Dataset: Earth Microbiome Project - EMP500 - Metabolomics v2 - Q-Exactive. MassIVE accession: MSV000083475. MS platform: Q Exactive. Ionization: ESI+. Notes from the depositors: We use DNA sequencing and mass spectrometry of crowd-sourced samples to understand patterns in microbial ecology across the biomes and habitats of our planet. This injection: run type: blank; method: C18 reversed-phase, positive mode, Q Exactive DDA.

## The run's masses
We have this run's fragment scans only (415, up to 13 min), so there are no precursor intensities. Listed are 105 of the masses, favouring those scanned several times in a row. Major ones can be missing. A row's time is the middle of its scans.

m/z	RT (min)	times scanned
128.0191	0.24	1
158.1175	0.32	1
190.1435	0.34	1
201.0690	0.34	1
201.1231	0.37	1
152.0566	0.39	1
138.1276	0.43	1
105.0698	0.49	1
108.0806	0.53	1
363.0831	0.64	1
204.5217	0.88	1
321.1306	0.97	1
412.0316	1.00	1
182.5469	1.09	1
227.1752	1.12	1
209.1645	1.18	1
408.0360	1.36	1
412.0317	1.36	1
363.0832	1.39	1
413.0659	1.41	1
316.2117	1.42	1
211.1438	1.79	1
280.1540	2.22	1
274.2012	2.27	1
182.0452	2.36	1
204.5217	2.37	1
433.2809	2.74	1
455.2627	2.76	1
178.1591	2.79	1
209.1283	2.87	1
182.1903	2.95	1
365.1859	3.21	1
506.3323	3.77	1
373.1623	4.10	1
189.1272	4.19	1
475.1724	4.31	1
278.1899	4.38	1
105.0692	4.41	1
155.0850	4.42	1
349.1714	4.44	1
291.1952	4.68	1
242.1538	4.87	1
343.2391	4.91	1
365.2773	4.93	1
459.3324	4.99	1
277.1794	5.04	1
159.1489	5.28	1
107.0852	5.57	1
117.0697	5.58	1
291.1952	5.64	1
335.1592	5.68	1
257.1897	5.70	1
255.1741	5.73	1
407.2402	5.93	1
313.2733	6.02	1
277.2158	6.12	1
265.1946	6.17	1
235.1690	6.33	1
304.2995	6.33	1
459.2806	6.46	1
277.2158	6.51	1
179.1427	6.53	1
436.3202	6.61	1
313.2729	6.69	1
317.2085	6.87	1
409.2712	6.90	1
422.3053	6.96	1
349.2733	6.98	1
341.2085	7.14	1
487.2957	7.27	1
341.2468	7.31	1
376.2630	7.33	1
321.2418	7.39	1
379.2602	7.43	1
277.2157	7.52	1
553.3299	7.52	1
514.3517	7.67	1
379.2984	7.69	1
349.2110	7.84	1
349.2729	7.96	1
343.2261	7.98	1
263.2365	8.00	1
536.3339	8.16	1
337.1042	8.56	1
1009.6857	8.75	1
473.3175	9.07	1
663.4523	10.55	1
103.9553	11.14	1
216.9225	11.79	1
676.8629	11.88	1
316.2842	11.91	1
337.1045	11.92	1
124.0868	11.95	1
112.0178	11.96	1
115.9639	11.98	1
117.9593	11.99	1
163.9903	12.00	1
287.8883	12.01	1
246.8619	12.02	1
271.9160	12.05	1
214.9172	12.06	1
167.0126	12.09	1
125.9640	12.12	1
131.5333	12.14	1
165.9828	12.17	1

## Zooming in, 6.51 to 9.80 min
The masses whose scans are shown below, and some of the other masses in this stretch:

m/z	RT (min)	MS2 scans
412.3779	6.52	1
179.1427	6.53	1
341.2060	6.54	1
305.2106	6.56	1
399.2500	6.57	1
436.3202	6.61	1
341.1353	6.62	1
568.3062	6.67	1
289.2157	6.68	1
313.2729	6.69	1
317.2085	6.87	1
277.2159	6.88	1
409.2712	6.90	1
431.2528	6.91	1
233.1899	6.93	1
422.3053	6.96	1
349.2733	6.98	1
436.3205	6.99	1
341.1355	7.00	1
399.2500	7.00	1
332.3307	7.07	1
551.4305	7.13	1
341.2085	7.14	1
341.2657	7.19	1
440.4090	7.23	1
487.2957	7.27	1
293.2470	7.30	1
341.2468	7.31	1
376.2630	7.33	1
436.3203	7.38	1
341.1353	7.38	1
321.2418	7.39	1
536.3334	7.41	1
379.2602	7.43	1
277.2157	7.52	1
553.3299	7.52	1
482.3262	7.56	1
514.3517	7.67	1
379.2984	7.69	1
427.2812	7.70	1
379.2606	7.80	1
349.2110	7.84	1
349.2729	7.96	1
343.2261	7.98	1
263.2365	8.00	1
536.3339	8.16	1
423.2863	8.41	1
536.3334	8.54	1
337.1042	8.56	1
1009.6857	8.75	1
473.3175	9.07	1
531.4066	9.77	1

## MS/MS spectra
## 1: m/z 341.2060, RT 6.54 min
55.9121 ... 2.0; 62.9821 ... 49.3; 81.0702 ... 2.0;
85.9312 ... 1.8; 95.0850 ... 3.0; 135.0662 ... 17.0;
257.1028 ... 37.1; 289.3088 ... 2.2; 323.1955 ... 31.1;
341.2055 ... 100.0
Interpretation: Precursor loses H2O to 323.1955. Fragments with one fitting formula: 135.0662 C6H7N4+, 95.0850 C7H11+.

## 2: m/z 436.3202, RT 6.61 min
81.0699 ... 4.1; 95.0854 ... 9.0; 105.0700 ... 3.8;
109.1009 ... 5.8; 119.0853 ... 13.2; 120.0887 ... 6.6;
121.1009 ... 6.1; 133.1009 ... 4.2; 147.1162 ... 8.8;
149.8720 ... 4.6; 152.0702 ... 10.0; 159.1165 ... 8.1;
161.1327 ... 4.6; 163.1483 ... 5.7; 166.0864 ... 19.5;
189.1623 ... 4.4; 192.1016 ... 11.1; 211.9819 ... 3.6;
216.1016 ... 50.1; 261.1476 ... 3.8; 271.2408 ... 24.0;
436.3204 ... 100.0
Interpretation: Best ion formula, uncertain: C29H42NO2+.
Fragment ions:
- 436.3204 C29H42NO2+ precursor
- 271.2408 C20H31+
- 216.1016 C13H14NO2+
- 192.1016 C11H14NO2+
- 166.0864 C9H12NO2+
- 163.1483 C12H19+
- 161.1327 C12H17+
- 159.1165 C12H15+
- 152.0702 C8H10NO2+
- 147.1162 C11H15+
- 133.1009 C10H13+
- 121.1009 C9H13+
- 119.0853 C9H11+
- 109.1009 C8H13+
- 105.0700 C8H9+
- 95.0854 C7H11+
- 81.0699 C6H9+

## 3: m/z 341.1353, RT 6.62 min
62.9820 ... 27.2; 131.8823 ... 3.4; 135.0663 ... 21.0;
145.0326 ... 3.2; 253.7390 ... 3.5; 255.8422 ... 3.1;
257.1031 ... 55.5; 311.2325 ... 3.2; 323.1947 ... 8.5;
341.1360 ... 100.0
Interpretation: Best ion formula, uncertain: C16H17N6O3+. A better scan would help confirm this.
Chance of each structure for C16H16N6O3 [M+H]+:
- clathridimine, CN1C(=N)NC(=Nc2nc(Cc3ccc4c(c3)OCO4)cn2C)C1=O, p=0.16
- Cc1noc(CNc2ncc(Cc3ccc4c(c3)OCO4)c(N)n2)n1 (in silico), p=0.03
- something else, p=0.81
Fragment ions:
- 341.1360 C16H17N6O3+ precursor
- 257.1031 C13H13N4O2+ (C3H4N2O lost)
- 135.0663 C6H7N4+

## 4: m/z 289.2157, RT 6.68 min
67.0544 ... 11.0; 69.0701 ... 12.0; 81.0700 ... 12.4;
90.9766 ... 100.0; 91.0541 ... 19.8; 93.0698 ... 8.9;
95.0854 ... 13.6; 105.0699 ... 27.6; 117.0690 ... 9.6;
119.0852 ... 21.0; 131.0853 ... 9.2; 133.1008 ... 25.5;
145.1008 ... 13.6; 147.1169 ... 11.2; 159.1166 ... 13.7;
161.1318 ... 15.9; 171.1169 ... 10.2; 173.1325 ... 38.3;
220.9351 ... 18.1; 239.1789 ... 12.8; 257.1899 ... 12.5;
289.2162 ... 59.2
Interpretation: Composition C19H29O2+; not identified further.
Fragment ions:
- 289.2162 C19H29O2+ precursor
- 257.1899 C18H25O+ (CH4O lost)
- 239.1789 C18H23+
- 173.1325 C13H17+
- 171.1169 C13H15+
- 161.1318 C12H17+
- 159.1166 C12H15+
- 147.1169 C11H15+
- 145.1008 C11H13+
- 133.1008 C10H13+
- 131.0853 C10H11+
- 119.0852 C9H11+
- 117.0690 C9H9+
- 105.0699 C8H9+
- 95.0854 C7H11+
- 93.0698 C7H9+
- 91.0541 C7H7+
- 81.0700 C6H9+
- 69.0701 C5H9+
- 67.0544 C5H7+

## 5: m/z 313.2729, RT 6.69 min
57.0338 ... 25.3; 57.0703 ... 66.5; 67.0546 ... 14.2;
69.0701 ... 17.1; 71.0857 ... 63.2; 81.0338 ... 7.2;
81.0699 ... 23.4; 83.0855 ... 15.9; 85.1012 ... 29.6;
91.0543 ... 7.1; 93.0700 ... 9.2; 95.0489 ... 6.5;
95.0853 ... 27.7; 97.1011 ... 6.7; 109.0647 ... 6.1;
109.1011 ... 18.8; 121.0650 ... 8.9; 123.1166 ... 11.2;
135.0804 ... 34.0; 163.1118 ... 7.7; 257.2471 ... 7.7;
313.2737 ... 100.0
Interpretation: Likely the lipid MG 16:0 (C19H38O4, [M+H-H2O]+).
Fragment ions:
- 313.2737 C19H37O3+ precursor
- 257.2471 C16H33O2+ (C3H4O lost)
- 163.1118 C11H15O+
- 135.0804 C9H11O+
- 123.1166 C9H15+
- 121.0650 C8H9O+
- 109.1011 C8H13+
- 109.0647 C7H9O+
- 97.1011 C7H13+
- 95.0853 C7H11+
- 95.0489 C6H7O+
- 93.0700 C7H9+
- 91.0543 C7H7+
- 85.1012 C6H13+
- 83.0855 C6H11+
- 81.0699 C6H9+
- 81.0338 C5H5O+
- 71.0857 C5H11+
- 69.0701 C5H9+
- 67.0546 C5H7+
- 57.0703 C4H9+
- 57.0338 C3H5O+

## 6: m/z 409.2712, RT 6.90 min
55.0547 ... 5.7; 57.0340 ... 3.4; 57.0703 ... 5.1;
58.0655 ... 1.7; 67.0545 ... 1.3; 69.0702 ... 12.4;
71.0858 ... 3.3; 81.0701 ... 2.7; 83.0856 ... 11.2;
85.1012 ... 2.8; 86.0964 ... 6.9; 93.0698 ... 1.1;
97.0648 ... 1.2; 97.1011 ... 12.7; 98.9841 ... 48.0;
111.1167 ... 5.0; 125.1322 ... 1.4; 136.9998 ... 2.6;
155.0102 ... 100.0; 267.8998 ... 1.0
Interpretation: Ion C20H42O6P+, likely [M+H]+ of C20H41O6P; structure open.
Fragment ions:
- 155.0102 C3H8O5P+
- 111.1167 C8H15+
- 98.9841 H4O4P+
- 97.1011 C7H13+
- 83.0856 C6H11+
- 69.0702 C5H9+
- 57.0703 C4H9+
- 55.0547 C4H7+

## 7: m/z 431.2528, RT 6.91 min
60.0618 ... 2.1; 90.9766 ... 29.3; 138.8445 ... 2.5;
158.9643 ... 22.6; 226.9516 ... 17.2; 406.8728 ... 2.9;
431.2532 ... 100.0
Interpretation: Elutes with scan 6, and the two masses fit one molecule, C20H41O6P, as [M+H]+ there and [M+Na]+ here. That would make the ion C20H41NaO6P+.

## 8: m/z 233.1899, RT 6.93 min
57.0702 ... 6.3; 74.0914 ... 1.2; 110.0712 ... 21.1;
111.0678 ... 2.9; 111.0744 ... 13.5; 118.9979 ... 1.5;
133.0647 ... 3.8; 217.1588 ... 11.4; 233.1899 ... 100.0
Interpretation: Composition C16H25O+; not identified further. A better scan would help confirm this.

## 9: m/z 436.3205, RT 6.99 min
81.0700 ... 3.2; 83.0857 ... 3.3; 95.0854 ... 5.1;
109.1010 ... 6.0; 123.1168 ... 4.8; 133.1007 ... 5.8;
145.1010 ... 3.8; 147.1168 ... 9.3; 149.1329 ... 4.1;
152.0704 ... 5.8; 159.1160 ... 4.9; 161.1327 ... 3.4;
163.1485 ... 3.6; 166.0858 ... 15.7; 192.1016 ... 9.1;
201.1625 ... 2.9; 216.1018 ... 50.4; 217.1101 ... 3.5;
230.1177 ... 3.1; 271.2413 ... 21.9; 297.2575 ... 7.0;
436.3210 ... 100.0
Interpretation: Best ion formula, uncertain: C29H42NO2+.
Fragment ions:
- 436.3210 C29H42NO2+ precursor
- 297.2575 C22H33+
- 271.2413 C20H31+
- 230.1177 C14H16NO2+
- 216.1018 C13H14NO2+
- 201.1625 C15H21+
- 192.1016 C11H14NO2+
- 166.0858 C9H12NO2+
- 163.1485 C12H19+
- 161.1327 C12H17+
- 159.1160 C12H15+
- 152.0704 C8H10NO2+
- 149.1329 C11H17+
- 147.1168 C11H15+
- 145.1010 C11H13+
- 133.1007 C10H13+
- 123.1168 C9H15+
- 109.1010 C8H13+
- 95.0854 C7H11+
- 83.0857 C6H11+
- 81.0700 C6H9+

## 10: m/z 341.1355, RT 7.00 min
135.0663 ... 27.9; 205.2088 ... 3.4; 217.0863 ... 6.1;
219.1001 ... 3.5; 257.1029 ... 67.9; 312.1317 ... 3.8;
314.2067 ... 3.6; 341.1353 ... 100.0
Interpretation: Ion C16H17N6O3+, likely [M+H]+ of C16H16N6O3; structure open.
Chance of each structure for C16H16N6O3 [M+H]+:
- clathridimine, CN1C(=N)NC(=Nc2nc(Cc3ccc4c(c3)OCO4)cn2C)C1=O, p=0.13
- Cc1noc(CNc2ncc(Cc3ccc4c(c3)OCO4)c(N)n2)n1 (in silico), p=0.05
- something else, p=0.82
Fragment ions:
- 341.1353 C16H17N6O3+ precursor
- 257.1029 C13H13N4O2+ (C3H4N2O lost)
- 135.0663 C6H7N4+

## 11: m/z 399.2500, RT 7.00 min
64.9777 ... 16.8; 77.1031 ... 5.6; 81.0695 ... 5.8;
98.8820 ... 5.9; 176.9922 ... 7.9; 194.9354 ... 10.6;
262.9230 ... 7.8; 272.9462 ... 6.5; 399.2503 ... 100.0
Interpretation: Composition C23H36NaO4+; not identified further. A better scan would help confirm this.

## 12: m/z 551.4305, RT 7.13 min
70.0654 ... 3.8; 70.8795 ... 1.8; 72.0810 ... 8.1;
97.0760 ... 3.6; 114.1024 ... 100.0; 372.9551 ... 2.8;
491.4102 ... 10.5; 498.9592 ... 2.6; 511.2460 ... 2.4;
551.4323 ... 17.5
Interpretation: Precursor loses C2H4O2 to 491.4102. Fragments with one fitting formula: 114.1024 C5H12N3+, 72.0810 C4H10N+.

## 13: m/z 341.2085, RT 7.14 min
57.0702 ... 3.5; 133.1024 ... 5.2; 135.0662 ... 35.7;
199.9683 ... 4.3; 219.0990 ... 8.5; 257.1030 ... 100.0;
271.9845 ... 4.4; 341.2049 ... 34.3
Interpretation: Best ion formula, uncertain: C20H30NaO3+. This ion alone may not settle the call.

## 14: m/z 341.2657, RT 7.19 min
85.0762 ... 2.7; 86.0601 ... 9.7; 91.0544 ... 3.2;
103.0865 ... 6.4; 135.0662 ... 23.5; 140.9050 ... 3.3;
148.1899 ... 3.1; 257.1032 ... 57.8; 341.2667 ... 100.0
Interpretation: Composition C18H38NaO4+; not identified further. This ion alone may not settle the call.

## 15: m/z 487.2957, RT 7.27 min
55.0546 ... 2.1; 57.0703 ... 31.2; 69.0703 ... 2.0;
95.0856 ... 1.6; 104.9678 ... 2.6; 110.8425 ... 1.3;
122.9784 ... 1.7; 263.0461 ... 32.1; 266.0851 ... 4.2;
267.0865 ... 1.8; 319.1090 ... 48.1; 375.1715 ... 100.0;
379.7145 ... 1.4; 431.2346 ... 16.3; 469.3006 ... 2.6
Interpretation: [M+H]+ of C29H43O4P; best candidate, uncertain: CC(C)(C)c1cc2c(c(C(C)(C)C)c1)OP(=O)(O)Oc1c(cc(C(C)(C)C)cc1C(C)(C)C)C2. Class: Organic phosphoric acids and derivatives.
Chance of each structure for C29H43O4P [M+H]+:
- CC(C)(C)c1cc2c(c(C(C)(C)C)c1)OP(=O)(O)Oc1c(cc(C(C)(C)C)cc1C(C)(C)C)C2, p=0.53
- CC(C)(C)c1ccc2c(C(C)(C)C)c1Cc1c(C(C)(C)C)ccc(c1C(C)(C)C)OP(=O)(O)O2, p=0.04
- COP1(=O)Oc2c(cc(C(C)(C)C)cc2C(C)(C)C)-c2cc(C(C)(C)C)cc(C(C)(C)C)c2O1, p=0.04
- CC(C)(C)c1cc2c(c(C(C)(C)C)c1)Cc1c(cc(C(C)(C)C)cc1C(C)(C)C)OP(=O)(O)O2, p=0.04
- something else, p=0.35
Fragment ions:
- 431.2346 C25H36O4P+ (C4H8 lost)
- 375.1715 C21H28O4P+
- 319.1090 C17H20O4P+
- 263.0461 C13H12O4P+
- 57.0703 C4H9+

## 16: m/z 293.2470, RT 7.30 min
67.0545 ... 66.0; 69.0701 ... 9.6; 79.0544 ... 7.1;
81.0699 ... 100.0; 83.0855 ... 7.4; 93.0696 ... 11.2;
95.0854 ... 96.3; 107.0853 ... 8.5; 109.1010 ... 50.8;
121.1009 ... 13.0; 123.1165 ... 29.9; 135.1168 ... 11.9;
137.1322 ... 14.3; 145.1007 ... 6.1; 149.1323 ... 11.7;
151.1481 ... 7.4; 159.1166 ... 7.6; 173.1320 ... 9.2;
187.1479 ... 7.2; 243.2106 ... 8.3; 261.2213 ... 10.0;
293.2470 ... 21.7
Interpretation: Tentatively the lipid FA 18:3 methyl ester (C19H32O2, [M+H]+).
Fragment ions:
- 293.2470 C19H33O2+ precursor
- 261.2213 C18H29O+ (CH4O lost)
- 243.2106 C18H27+
- 159.1166 C12H15+
- 151.1481 C11H19+
- 149.1323 C11H17+
- 145.1007 C11H13+
- 137.1322 C10H17+
- 135.1168 C10H15+
- 123.1165 C9H15+
- 121.1009 C9H13+
- 109.1010 C8H13+
- 107.0853 C8H11+
- 95.0854 C7H11+
- 93.0696 C7H9+
- 83.0855 C6H11+
- 81.0699 C6H9+
- 79.0544 C6H7+
- 69.0701 C5H9+
- 67.0545 C5H7+

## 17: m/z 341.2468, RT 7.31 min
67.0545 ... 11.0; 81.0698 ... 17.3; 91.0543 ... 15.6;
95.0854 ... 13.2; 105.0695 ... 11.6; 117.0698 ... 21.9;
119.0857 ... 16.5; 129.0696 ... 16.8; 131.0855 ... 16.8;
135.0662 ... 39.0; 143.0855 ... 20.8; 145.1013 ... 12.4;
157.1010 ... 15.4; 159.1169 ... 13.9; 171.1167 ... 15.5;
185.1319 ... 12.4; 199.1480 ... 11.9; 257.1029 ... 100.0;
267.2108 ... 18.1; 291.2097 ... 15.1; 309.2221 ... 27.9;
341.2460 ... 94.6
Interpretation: Composition C23H33O2+; not identified further.
Fragment ions:
- 341.2460 C23H33O2+ precursor
- 291.2097 C22H27+
- 267.2108 C20H27+ (C3H6O2 lost)
- 199.1480 C15H19+
- 185.1319 C14H17+
- 171.1167 C13H15+
- 159.1169 C12H15+
- 157.1010 C12H13+
- 145.1013 C11H13+
- 143.0855 C11H11+
- 131.0855 C10H11+
- 129.0696 C10H9+
- 119.0857 C9H11+
- 117.0698 C9H9+
- 105.0695 C8H9+
- 95.0854 C7H11+
- 91.0543 C7H7+
- 81.0698 C6H9+
- 67.0545 C5H7+

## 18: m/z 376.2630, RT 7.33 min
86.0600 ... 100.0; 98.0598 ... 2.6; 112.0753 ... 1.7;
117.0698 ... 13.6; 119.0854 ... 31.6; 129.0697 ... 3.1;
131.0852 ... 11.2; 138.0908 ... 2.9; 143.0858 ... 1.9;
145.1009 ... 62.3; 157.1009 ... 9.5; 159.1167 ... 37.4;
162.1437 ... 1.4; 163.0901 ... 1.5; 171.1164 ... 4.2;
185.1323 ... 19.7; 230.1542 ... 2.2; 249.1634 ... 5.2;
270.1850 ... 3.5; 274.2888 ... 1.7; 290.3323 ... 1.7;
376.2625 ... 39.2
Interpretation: Best ion formula, uncertain: C26H34NO+.
Fragment ions:
- 376.2625 C26H34NO+ precursor
- 249.1634 C19H21+
- 185.1323 C14H17+
- 171.1164 C13H15+
- 159.1167 C12H15+
- 157.1009 C12H13+
- 145.1009 C11H13+
- 131.0852 C10H11+
- 119.0854 C9H11+
- 117.0698 C9H9+
- 86.0600 C4H8NO+

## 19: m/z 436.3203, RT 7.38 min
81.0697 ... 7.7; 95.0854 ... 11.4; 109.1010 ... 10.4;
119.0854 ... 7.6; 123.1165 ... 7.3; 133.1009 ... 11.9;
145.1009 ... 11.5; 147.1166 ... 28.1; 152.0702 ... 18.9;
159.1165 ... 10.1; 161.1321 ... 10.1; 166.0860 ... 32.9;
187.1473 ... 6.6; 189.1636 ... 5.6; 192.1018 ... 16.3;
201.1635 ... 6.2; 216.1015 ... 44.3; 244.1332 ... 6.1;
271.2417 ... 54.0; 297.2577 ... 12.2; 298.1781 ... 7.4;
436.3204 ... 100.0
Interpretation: Best ion formula, uncertain: C29H42NO2+. Possibly formed in the source.
Fragment ions:
- 436.3204 C29H42NO2+ precursor
- 297.2577 C22H33+
- 271.2417 C20H31+
- 244.1332 C15H18NO2+
- 216.1015 C13H14NO2+
- 201.1635 C15H21+
- 192.1018 C11H14NO2+
- 189.1636 C14H21+
- 187.1473 C14H19+
- 166.0860 C9H12NO2+
- 161.1321 C12H17+
- 159.1165 C12H15+
- 152.0702 C8H10NO2+
- 147.1166 C11H15+
- 145.1009 C11H13+
- 133.1009 C10H13+
- 123.1165 C9H15+
- 119.0854 C9H11+
- 109.1010 C8H13+
- 95.0854 C7H11+
- 81.0697 C6H9+

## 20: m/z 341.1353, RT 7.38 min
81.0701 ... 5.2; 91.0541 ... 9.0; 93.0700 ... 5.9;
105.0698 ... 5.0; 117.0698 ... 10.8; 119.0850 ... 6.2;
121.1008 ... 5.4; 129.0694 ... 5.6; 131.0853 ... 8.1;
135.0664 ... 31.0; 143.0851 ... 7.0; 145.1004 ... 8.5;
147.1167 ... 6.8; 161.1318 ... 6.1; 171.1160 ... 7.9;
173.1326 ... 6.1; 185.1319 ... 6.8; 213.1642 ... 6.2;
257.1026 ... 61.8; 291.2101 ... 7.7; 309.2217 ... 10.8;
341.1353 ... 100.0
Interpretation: Best ion formula, uncertain: C16H17N6O3+. A better scan would help confirm this.
Chance of each structure for C16H16N6O3 [M+H]+:
- clathridimine, CN1C(=N)NC(=Nc2nc(Cc3ccc4c(c3)OCO4)cn2C)C1=O, p=0.16
- Cc1noc(CNc2ncc(Cc3ccc4c(c3)OCO4)c(N)n2)n1 (in silico), p=0.03
- something else, p=0.81
Fragment ions:
- 341.1353 C16H17N6O3+ precursor
- 257.1026 C13H13N4O2+ (C3H4N2O lost)
- 145.1004 C11H13+
- 143.0851 C11H11+
- 135.0664 C6H7N4+
- 131.0853 C10H11+
- 129.0694 C10H9+
- 121.1008 C9H13+
- 119.0850 C9H11+
- 117.0698 C9H9+
- 105.0698 C8H9+
- 93.0700 C7H9+
- 91.0541 C7H7+
- 81.0701 C6H9+

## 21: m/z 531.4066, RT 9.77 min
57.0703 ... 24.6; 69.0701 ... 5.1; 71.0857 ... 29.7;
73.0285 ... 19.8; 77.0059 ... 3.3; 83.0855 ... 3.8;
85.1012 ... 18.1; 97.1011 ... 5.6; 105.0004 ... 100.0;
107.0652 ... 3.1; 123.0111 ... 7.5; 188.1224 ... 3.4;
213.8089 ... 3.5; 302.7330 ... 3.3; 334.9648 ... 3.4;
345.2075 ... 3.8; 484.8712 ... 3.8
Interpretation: [M+H]+ of C30H58O5S; probably CCCCCCCCCCCCOC(=O)CCSCCC(=O)OCCCCCCC(O)CCCCC or a near isomer. Class: Carboxylic acids and derivatives.
Fragment ions:
- 123.0111 C3H7O3S+
- 105.0004 C3H5O2S+
- 97.1011 C7H13+
- 85.1012 C6H13+
- 73.0285 C3H5O2+
- 71.0857 C5H11+
- 69.0701 C5H9+
- 57.0703 C4H9+

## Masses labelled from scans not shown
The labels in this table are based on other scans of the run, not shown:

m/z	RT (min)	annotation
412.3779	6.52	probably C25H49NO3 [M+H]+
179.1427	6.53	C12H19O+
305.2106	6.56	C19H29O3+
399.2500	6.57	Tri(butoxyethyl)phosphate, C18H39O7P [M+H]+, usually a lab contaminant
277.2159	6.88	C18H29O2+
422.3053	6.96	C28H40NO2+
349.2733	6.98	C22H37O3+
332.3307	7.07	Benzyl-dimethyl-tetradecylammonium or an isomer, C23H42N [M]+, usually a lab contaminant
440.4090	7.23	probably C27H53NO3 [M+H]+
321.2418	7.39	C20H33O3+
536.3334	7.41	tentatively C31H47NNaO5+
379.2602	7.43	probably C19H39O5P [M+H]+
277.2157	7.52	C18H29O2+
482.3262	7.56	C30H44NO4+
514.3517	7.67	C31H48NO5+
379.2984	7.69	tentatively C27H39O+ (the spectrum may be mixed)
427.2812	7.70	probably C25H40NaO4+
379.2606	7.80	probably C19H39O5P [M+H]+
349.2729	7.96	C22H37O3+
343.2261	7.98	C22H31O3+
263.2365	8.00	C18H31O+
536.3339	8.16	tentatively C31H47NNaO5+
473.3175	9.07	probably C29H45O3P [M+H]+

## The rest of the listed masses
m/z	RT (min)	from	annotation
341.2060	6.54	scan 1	no label
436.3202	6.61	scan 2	tentatively C29H42NO2+
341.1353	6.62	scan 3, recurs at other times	tentatively C16H17N6O3+ (perhaps background, or a peak's tail)
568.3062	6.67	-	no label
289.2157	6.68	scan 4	C19H29O2+
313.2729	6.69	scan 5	likely MG 16:0, C19H38O4 [M+H-H2O]+
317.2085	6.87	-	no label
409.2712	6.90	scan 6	probably C20H41O6P [M+H]+
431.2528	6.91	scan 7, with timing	probably [M+Na]+ of the molecule that gives 409.2712 (C20H41O6P)
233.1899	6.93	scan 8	probably C16H25O+
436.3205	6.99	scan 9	tentatively C29H42NO2+
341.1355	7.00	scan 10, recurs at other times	probably C16H16N6O3 [M+H]+ (perhaps background, or a peak's tail)
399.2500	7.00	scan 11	probably C23H36NaO4+
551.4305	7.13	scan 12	no label
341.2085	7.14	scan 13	tentatively C20H30NaO3+
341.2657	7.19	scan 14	probably C18H38NaO4+
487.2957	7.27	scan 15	tentatively CC(C)(C)c1cc2c(c(C(C)(C)C)c1)OP(=O)(O)Oc1c(cc(C(C)(C)C)cc1C(C)(C)C)C2, C29H43O4P [M+H]+, usually a lab contaminant
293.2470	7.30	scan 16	tentatively FA 18:3 methyl ester, C19H32O2 [M+H]+
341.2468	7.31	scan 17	C23H33O2+
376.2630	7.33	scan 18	tentatively C26H34NO+
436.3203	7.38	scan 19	tentatively C29H42NO2+
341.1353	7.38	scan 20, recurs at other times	tentatively C16H17N6O3+ (perhaps background, or a peak's tail)
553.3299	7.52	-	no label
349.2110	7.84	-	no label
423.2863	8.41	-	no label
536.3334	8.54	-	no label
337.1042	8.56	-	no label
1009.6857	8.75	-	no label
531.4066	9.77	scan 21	likely CCCCCCCCCCCCOC(=O)CCSCCC(=O)OCCCCCCC(O)CCCCC or an isomer, C30H58O5S [M+H]+, usually a lab contaminant

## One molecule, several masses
- At 6.90 min, 2 masses probably come from one molecule, C20H41O6P: 409.2712 [M+H]+ and 431.2528 [M+Na]+.